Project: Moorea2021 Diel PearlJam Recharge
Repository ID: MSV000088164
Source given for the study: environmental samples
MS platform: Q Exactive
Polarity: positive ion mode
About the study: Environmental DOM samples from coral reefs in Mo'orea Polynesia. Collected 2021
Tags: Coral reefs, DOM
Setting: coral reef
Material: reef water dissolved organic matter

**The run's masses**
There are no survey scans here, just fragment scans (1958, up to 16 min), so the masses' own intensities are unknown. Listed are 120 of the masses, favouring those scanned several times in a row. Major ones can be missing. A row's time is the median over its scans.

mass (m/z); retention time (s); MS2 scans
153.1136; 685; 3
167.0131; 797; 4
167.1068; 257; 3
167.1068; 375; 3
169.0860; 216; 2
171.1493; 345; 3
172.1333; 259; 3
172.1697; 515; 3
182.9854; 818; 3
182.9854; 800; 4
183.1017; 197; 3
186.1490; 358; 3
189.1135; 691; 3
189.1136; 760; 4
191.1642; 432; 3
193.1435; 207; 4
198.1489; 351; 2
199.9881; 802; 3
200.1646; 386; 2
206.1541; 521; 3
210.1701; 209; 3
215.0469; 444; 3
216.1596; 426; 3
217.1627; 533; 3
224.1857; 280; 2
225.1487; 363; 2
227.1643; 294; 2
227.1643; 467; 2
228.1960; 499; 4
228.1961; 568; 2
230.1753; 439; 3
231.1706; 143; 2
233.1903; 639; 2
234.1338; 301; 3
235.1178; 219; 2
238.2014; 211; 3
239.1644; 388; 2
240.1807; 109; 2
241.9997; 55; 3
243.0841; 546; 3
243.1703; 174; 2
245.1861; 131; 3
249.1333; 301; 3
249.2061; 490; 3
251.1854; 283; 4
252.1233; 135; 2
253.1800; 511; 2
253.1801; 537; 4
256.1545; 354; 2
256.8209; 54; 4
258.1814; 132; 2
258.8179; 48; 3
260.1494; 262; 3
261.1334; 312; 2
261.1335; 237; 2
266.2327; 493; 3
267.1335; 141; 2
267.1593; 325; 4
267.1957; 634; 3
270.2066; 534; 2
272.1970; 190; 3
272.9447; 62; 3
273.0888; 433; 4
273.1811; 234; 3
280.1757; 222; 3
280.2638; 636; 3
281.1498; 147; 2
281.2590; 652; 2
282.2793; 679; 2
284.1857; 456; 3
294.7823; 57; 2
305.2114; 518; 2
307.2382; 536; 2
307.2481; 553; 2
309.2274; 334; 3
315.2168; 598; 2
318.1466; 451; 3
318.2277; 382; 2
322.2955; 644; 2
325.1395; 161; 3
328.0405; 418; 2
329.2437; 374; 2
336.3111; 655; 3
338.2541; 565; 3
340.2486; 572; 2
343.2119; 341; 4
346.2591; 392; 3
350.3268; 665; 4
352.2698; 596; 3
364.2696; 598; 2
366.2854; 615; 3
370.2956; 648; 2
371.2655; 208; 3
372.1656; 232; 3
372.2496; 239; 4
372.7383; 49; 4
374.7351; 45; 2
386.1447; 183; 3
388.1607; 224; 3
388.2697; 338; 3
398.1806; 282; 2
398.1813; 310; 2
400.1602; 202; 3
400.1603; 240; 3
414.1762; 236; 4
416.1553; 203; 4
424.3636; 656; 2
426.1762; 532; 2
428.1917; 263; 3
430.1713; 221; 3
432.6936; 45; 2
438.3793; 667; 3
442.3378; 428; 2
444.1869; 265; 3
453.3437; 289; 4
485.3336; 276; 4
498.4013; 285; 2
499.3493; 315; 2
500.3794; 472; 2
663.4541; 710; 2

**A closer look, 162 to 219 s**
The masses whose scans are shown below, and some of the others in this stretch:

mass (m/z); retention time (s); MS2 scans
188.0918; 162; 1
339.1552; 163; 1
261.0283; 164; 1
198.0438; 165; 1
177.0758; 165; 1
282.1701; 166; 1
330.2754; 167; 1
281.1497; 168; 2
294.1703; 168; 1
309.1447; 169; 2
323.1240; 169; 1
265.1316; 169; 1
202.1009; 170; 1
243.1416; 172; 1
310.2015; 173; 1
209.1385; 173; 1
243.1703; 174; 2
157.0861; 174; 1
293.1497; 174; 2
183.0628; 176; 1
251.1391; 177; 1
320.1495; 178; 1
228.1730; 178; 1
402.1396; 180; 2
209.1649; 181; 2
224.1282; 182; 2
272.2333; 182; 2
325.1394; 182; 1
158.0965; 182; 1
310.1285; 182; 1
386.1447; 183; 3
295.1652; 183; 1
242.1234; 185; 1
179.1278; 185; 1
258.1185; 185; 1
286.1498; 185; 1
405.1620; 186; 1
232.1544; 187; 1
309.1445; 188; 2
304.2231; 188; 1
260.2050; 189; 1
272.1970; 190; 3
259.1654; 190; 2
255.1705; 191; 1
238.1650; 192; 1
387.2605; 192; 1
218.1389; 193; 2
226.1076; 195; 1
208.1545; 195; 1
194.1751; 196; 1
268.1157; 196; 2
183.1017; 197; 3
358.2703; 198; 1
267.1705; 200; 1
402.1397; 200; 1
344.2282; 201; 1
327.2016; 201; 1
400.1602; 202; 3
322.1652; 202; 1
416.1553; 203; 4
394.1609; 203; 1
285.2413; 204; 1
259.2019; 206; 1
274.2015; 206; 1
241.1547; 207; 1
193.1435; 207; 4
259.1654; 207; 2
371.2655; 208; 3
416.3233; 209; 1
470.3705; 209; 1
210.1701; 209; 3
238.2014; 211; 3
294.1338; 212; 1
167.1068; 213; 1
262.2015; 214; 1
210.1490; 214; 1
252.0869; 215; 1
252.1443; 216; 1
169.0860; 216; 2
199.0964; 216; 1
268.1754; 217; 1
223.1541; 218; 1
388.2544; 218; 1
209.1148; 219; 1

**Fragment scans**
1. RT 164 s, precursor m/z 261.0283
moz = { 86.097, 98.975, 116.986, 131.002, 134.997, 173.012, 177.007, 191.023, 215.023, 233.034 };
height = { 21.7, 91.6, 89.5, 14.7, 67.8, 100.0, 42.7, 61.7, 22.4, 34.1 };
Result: Likely calcium adduct ion: CaC8H13O7+.

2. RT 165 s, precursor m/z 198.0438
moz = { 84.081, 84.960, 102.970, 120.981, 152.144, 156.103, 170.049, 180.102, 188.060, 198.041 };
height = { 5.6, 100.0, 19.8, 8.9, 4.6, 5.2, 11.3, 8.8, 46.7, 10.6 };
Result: Likely calcium adduct ion: CaC7H12NO3+.

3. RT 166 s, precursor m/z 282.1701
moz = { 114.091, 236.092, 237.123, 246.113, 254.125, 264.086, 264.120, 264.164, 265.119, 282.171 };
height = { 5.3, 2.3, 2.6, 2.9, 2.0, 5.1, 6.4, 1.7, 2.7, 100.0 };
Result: Best ion formula, uncertain: C15H24NO4+. This scan alone may not settle the call.

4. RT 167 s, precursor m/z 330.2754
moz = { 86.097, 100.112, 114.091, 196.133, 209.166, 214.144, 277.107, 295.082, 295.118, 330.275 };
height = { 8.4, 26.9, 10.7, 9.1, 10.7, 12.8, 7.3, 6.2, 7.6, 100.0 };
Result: Best ion formula, uncertain: C17H36N3O3+.
Peak assignments: 86.097 C5H12N+; 100.112 C6H14N+; 114.091 C6H12NO+; 214.144 C11H20NO3+ loss of C6H16N2; 330.275 C17H36N3O3+ precursor

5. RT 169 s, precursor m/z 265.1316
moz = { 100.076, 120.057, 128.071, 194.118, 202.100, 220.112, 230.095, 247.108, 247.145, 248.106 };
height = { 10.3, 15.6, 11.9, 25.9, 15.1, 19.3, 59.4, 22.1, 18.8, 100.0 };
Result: Losses from the precursor: NH3 to 248.106, H2O + NH3 to 230.095. Fragments with one fitting formula: 128.071 C6H10NO2+, 100.076 C5H10NO+. Candidate ion formulas, none certain: C10H22N2O4P+, score 0.17; C11H22ClN2O3+, score 0.10. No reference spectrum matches.

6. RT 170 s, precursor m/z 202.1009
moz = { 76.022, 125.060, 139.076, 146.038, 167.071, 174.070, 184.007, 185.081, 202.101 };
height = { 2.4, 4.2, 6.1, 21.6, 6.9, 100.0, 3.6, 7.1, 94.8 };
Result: C8H16N3OS+; most likely C8H15N3OS as [M+H]+. No structure assigned.
Possible structures for C8H15N3OS [M+H]+ (probability): CCN=c1sn(CC)c(=O)n1CC (in silico) 7%; CCn1c(=O)n(CC)n(CC)c1=S (in silico) 4%; none of these 89%
Peak assignments: 146.038 C4H8N3OS+ loss of C4H8; 174.070 C6H12N3OS+ loss of C2H4; 202.101 C8H16N3OS+ precursor

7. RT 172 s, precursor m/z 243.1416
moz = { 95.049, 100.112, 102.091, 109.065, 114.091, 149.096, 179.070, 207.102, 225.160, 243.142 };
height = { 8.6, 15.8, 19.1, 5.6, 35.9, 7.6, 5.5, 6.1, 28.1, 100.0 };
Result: Fragments with one fitting formula: 114.091 C6H12NO+, 109.065 C7H9O+, 102.091 C5H12NO+, 95.049 C6H7O+. No formula scored well. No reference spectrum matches.

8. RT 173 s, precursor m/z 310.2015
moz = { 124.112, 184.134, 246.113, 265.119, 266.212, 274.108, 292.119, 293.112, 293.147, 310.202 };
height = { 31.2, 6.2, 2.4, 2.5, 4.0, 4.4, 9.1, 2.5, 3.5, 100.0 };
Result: Best ion formula, uncertain: C17H28NO4+. This scan alone may not settle the call.
Peak assignments: 124.112 C8H14N+ loss of C9H14O4; 184.134 C10H18NO2+ loss of C7H10O2; 266.212 C16H28NO2+ loss of CO2; 310.202 C17H28NO4+ precursor

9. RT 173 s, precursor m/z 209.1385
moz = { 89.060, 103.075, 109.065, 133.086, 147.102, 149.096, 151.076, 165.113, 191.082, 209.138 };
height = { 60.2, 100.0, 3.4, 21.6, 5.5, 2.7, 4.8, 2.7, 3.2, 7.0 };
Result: Likely COCCOCCOCCOCCO (C9H20O5, [M+H]+).
Possible structures for C9H20O5 [M+H]+ (probability): COCCOCCOCCOCCO 82%; none of these 18%
Peak assignments: 89.060 C4H9O2+ loss of C5H12O3; 103.075 C5H11O2+ loss of C4H10O3; 133.086 C6H13O3+ loss of C3H8O2; 147.102 C7H15O3+ loss of C2H6O2; 209.138 C9H21O5+ precursor

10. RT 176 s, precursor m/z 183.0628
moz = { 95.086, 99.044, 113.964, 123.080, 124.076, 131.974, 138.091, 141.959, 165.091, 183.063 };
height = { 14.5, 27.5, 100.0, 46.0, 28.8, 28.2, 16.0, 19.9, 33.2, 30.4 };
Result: Best ion formula, uncertain: C7H12NaO4+. This scan alone may not settle the call. Some main peaks are unassigned, so the spectrum may be mixed.

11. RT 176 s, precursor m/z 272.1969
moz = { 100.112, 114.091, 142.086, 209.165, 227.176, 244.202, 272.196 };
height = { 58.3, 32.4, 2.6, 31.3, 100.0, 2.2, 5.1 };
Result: C13H26N3O3+; most likely C13H25N3O3 as [M+H]+. No structure assigned. This scan alone may not settle the call.
Peak assignments: 100.112 C6H14N+ loss of C7H12N2O3; 114.091 C6H12NO+ loss of C7H14N2O2; 209.165 C12H21N2O+ loss of CH5NO2; 227.176 C12H23N2O2+ loss of CH3NO; 272.196 C13H26N3O3+ precursor

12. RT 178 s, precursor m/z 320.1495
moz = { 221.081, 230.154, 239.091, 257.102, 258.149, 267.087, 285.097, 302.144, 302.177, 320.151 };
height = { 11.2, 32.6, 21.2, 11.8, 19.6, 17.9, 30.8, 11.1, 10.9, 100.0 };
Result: Best ion formula, uncertain: C17H22NO5+.
Peak assignments: 221.081 C12H13O4+ loss of C5H9NO; 230.154 C15H20NO+ loss of C2H2O4; 239.091 C12H15O5+ loss of C5H7N; 258.149 C16H20NO2+ loss of CH2O3; 320.151 C17H22NO5+ precursor

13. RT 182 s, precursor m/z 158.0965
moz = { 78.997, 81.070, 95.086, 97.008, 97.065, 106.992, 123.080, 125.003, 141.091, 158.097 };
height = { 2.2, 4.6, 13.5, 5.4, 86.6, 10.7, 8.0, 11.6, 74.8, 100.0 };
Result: No formula scored well. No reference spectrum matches.

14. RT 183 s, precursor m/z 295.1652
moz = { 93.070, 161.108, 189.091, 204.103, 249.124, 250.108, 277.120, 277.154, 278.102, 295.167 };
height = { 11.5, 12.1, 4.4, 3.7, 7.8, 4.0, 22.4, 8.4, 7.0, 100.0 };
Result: Best ion formula, uncertain: C15H23N2O4+. Another ion of the same compound would help confirm this.
Peak assignments: 93.070 C7H9+; 161.108 C10H13N2+ loss of C5H10O4; 189.091 C12H13O2+ loss of C3H10N2O2; 204.103 C12H14NO2+ loss of C3H9NO2; 249.124 C13H17N2O3+ loss of C2H6O; 250.108 C13H16NO4+ loss of C2H7N; 277.154 C15H21N2O3+ loss of H2O; 295.167 C15H23N2O4+ precursor

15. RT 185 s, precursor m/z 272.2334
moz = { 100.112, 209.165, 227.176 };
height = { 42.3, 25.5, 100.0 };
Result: Best ion formula, uncertain: C14H30N3O2+. This scan alone may not settle the call.
Peak assignments: 100.112 C6H14N+ loss of C8H16N2O2; 209.165 C12H21N2O+; 227.176 C12H23N2O2+ loss of C2H7N

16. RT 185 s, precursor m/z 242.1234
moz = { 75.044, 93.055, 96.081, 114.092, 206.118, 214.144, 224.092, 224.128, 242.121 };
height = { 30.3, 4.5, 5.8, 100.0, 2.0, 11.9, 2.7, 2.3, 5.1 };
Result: Candidate ion formulas, none certain: C8H20NO7+, score 0.86. If C8H20NO7+: peaks explained: 93.055 C3H9O3+, 75.044 C3H7O2+. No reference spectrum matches.

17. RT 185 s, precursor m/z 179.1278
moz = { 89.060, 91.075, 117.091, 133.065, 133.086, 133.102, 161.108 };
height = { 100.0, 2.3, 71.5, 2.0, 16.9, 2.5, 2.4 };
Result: Tentatively 2-[2-(2-Ethoxyethoxy)ethoxy]ethanol, CCOCCOCCOCCO (C8H18O4, [M+H]+).
Possible structures for C8H18O4 [M+H]+ (probability): 2-[2-(2-Ethoxyethoxy)ethoxy]ethanol, CCOCCOCCOCCO 60%; 2-(2-(2-ethoxyethoxy)ethoxy)ethanol, COCCOCCOCCOC 10%; none of these 30%
Peak assignments: 89.060 C4H9O2+ loss of C4H10O2; 117.091 C6H13O2+ loss of C2H6O2; 133.086 C6H13O3+ loss of C2H6O

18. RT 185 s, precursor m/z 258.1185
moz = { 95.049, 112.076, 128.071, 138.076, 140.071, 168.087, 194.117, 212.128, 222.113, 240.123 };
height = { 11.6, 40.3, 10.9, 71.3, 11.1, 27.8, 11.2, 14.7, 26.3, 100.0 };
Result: No formula scored well. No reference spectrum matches.

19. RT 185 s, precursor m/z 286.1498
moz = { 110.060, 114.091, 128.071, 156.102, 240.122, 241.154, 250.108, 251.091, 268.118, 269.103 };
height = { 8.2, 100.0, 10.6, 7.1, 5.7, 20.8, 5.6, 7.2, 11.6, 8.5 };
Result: Candidate ion formulas, none certain: C10H24NO8+, score 0.16. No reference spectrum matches.

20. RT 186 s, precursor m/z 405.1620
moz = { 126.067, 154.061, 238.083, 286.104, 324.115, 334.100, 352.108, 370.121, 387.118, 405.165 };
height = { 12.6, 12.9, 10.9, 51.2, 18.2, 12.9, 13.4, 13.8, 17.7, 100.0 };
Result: Fragments with one fitting formula: 154.061 C6H8N3O2+, 126.067 C5H8N3O+. No formula scored well. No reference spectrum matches.

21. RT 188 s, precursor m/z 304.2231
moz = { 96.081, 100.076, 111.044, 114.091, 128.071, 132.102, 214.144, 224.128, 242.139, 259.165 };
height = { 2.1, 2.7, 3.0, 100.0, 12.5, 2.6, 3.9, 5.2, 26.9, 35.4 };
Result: Best ion formula, uncertain: C14H30N3O4+.
Peak assignments: 114.091 C6H12NO+ loss of C8H18N2O3; 128.071 C6H10NO2+ loss of C8H20N2O2; 259.165 C12H23N2O4+ loss of C2H7N

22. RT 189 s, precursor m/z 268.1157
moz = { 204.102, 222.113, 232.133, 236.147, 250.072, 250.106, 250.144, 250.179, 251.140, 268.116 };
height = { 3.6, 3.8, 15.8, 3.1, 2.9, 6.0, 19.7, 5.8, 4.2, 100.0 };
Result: The ion is C11H19NNaO5+. Another ion of the same compound would help confirm this.

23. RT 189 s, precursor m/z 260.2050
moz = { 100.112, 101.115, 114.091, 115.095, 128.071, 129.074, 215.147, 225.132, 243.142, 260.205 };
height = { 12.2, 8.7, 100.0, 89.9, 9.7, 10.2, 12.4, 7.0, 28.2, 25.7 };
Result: The ion is C13H27N2O3+. What was isolated is the M+1 isotope of that ion.

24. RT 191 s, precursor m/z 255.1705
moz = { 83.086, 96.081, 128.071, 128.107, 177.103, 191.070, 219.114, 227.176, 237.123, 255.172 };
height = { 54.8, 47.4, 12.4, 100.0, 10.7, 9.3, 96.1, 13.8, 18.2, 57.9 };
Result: This mass peaks at the same time as that of scan 11, and the two masses fit one molecule, C13H25N3O3, as [M+H]+ there and [M+H-NH3]+ here. The ion is then C13H23N2O3+.
Peak assignments: 83.086 C6H11+ loss of C7H12N2O3; 96.081 C6H10N+ loss of C7H13NO3; 128.071 C6H10NO2+ loss of C7H13NO; 128.107 C7H14NO+ loss of C6H9NO2; 177.103 C10H13N2O+; 227.176 C12H23N2O2+ loss of CO; 255.172 C13H23N2O3+ precursor

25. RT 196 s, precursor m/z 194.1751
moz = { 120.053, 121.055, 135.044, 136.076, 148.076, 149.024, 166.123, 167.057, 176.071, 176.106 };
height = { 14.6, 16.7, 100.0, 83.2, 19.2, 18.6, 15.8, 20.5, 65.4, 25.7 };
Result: No formula scored well. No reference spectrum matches.

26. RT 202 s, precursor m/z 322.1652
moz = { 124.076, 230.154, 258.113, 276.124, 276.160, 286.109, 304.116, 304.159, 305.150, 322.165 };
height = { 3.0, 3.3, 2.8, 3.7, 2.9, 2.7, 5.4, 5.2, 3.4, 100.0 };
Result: Best ion formula, uncertain: C17H24NO5+.
Peak assignments: 124.076 C7H10NO+ loss of C10H14O4; 230.154 C15H20NO+ loss of C2H4O4; 258.113 C15H16NO3+; 276.124 C15H18NO4+ loss of C2H6O; 276.160 C16H22NO3+ loss of CH2O2; 322.165 C17H24NO5+ precursor

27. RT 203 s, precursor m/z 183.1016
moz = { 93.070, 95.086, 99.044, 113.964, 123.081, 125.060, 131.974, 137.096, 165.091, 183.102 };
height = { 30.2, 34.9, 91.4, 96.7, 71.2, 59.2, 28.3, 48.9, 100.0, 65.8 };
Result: C10H15O3+; most likely C10H14O3 as [M+H]+. No structure assigned.
Peak assignments: 93.070 C7H9+ loss of C3H6O3; 95.086 C7H11+ loss of C3H4O3; 99.044 C5H7O2+ loss of C5H8O; 123.081 C8H11O+ loss of C2H4O2; 125.060 C7H9O2+ loss of C3H6O; 137.096 C9H13O+ loss of CH2O2; 165.091 C10H13O2+ loss of H2O; 183.102 C10H15O3+ precursor

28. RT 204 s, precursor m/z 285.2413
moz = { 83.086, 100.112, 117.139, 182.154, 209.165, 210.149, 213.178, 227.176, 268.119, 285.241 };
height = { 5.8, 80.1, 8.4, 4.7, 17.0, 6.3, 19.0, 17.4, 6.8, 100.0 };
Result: Fragments with one fitting formula: 83.086 C6H11+. No formula scored well. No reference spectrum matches.

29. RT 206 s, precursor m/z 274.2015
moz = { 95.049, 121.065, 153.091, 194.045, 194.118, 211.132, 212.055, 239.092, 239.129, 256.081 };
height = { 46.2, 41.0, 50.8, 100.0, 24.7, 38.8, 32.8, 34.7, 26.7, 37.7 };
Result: Best ion formula, uncertain: C14H28NO4+. This scan alone may not settle the call.

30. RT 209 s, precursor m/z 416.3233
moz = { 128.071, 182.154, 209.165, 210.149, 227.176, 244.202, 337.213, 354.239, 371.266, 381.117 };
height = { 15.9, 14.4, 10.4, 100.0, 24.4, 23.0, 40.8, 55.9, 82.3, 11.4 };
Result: Losses from the precursor: C2H7N to 371.266. Fragments with one fitting formula: 128.071 C6H10NO2+. No formula scored well. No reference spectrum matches.

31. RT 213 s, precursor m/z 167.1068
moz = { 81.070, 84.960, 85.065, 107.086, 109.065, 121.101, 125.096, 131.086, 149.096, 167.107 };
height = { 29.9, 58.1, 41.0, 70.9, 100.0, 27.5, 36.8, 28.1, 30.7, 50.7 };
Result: C10H15O2+; most likely C10H14O2 as [M+H]+. No structure assigned.
Peak assignments: 81.070 C6H9+ loss of C4H6O2; 85.065 C5H9O+ loss of C5H6O; 107.086 C8H11+ loss of C2H4O2; 109.065 C7H9O+ loss of C3H6O; 121.101 C9H13+ loss of CH2O2; 125.096 C8H13O+ loss of C2H2O; 131.086 C10H11+ loss of 2 H2O; 149.096 C10H13O+ loss of H2O; 167.107 C10H15O2+ precursor

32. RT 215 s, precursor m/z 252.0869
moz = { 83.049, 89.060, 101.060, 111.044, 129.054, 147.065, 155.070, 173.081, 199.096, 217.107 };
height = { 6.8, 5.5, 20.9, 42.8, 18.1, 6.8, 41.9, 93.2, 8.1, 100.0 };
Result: Fragments with one fitting formula: 129.054 C6H9O3+, 111.044 C6H7O2+, 101.060 C5H9O2+, 89.060 C4H9O2+, 83.049 C5H7O+. No formula scored well. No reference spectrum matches.

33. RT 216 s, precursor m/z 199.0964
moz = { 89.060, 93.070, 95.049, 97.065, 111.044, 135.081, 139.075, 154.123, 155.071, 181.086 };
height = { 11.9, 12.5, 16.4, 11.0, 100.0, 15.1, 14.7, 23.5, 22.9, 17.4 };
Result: The ion is C10H15O4+. This scan alone may not settle the call.
Peak assignments: 89.060 C4H9O2+ loss of C6H6O2; 93.070 C7H9+ loss of C3H6O4; 95.049 C6H7O+ loss of C4H8O3; 97.065 C6H9O+ loss of C4H6O3; 111.044 C6H7O2+ loss of C4H8O2; 135.081 C9H11O+ loss of CH2O2 + H2O; 139.075 C8H11O2+ loss of C2H4O2; 155.071 C8H11O3+ loss of C2H4O; 181.086 C10H13O3+ loss of H2O

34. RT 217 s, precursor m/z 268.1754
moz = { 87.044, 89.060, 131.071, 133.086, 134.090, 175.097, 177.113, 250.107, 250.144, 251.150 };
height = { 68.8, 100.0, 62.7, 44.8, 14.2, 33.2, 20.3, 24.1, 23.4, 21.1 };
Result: C11H26NO6+; most likely C11H22O6 as [M+NH4]+. No structure assigned.
Peak assignments: 87.044 C4H7O2+; 89.060 C4H9O2+ loss of C7H17NO4; 131.071 C6H11O3+; 133.086 C6H13O3+ loss of C5H13NO3; 175.097 C8H15O4+; 177.113 C8H17O4+ loss of C3H9NO2; 251.150 C11H23O6+ loss of NH3

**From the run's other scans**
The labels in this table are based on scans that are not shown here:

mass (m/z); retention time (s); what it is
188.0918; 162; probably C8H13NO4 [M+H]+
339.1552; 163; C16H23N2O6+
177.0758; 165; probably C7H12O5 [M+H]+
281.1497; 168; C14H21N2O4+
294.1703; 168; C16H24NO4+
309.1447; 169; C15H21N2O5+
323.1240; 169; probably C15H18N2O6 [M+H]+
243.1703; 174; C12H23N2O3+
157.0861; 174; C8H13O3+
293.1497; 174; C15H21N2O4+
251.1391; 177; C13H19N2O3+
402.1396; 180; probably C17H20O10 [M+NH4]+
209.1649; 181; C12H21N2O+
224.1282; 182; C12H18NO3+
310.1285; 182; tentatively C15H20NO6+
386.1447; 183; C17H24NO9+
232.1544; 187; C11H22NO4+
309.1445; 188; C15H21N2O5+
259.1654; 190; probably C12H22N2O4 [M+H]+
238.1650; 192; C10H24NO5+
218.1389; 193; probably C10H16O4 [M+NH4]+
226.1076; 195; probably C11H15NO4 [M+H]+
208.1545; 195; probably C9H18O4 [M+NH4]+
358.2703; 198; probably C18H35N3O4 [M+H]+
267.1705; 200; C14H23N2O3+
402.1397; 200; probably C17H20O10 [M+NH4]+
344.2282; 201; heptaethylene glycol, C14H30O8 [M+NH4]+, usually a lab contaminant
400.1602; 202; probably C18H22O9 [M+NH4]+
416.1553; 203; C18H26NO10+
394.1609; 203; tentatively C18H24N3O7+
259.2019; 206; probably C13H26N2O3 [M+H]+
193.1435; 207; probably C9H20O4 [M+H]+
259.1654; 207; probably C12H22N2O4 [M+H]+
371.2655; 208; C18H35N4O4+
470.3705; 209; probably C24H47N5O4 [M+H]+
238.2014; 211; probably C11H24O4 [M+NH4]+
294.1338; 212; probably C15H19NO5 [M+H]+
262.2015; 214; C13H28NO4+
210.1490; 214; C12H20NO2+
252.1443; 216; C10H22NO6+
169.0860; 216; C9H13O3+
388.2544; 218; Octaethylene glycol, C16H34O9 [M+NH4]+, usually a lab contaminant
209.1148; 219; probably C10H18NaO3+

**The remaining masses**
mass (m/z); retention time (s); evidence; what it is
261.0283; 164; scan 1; probably a calcium adduct ion
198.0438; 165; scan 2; probably a calcium adduct ion
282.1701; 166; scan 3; tentatively C15H24NO4+
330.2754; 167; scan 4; tentatively C17H36N3O3+
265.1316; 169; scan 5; no label
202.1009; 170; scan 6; probably C8H15N3OS [M+H]+
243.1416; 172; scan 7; no label
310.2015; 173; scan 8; tentatively C17H28NO4+
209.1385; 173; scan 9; likely COCCOCCOCCOCCO, C9H20O5 [M+H]+, usually a lab contaminant
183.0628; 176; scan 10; tentatively C7H12NaO4+ (the spectrum may be mixed)
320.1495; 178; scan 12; tentatively C17H22NO5+
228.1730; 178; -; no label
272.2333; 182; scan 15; tentatively C14H30N3O2+
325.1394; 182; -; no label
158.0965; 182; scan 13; no label
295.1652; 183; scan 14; tentatively C15H23N2O4+
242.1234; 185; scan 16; no label
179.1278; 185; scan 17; tentatively 2-[2-(2-Ethoxyethoxy)ethoxy]ethanol, C8H18O4 [M+H]+, usually a lab contaminant
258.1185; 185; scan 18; no label
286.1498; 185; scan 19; no label
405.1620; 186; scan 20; no label
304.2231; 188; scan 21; tentatively C14H30N3O4+
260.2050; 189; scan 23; perhaps an isotope peak of C13H27N2O3+
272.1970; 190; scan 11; probably C13H25N3O3 [M+H]+
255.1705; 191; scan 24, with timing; probably [M+H-NH3]+ of the molecule that gives 272.1970 (C13H25N3O3)
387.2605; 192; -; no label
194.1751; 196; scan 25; no label
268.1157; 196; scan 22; probably C11H19NNaO5+
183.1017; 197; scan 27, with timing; probably [M+H-H2O]+ of the molecule that gives 218.1389 (C10H16O4)
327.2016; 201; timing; probably [M+H]+ of the molecule that gives 344.2282 (heptaethylene glycol), usually a lab contaminant
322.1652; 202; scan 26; tentatively C17H24NO5+
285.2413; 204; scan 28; no label
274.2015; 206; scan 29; tentatively C14H28NO4+
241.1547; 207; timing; probably [M+H-H2O]+ of the molecule that gives 259.1654 (C12H22N2O4)
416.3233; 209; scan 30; no label
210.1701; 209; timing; probably [M+NH4]+ of the molecule that gives 193.1435 (C9H20O4)
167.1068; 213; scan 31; probably C10H14O2 [M+H]+
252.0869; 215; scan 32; no label
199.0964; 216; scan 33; probably C10H15O4+
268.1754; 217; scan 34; probably C11H22O6 [M+NH4]+
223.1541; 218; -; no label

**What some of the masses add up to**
- At 190 s, 2 masses probably come from one molecule, C13H25N3O3: 272.1970 [M+H]+ and 255.1705 [M+H-NH3]+.
- At 193 s, 2 masses probably come from one molecule, C10H16O4: 218.1389 [M+NH4]+ and 183.1017 [M+H-H2O]+.
- At 201 s, 2 masses probably come from one molecule, heptaethylene glycol (C14H30O8), usually a lab contaminant: 344.2282 [M+NH4]+ and 327.2016 [M+H]+.
- At 207 s, 2 masses probably come from one molecule, C9H20O4: 193.1435 [M+H]+ and 210.1701 [M+NH4]+.
- At 207 s, 2 masses probably come from one molecule, C12H22N2O4: 259.1654 [M+H]+ and 241.1547 [M+H-H2O]+.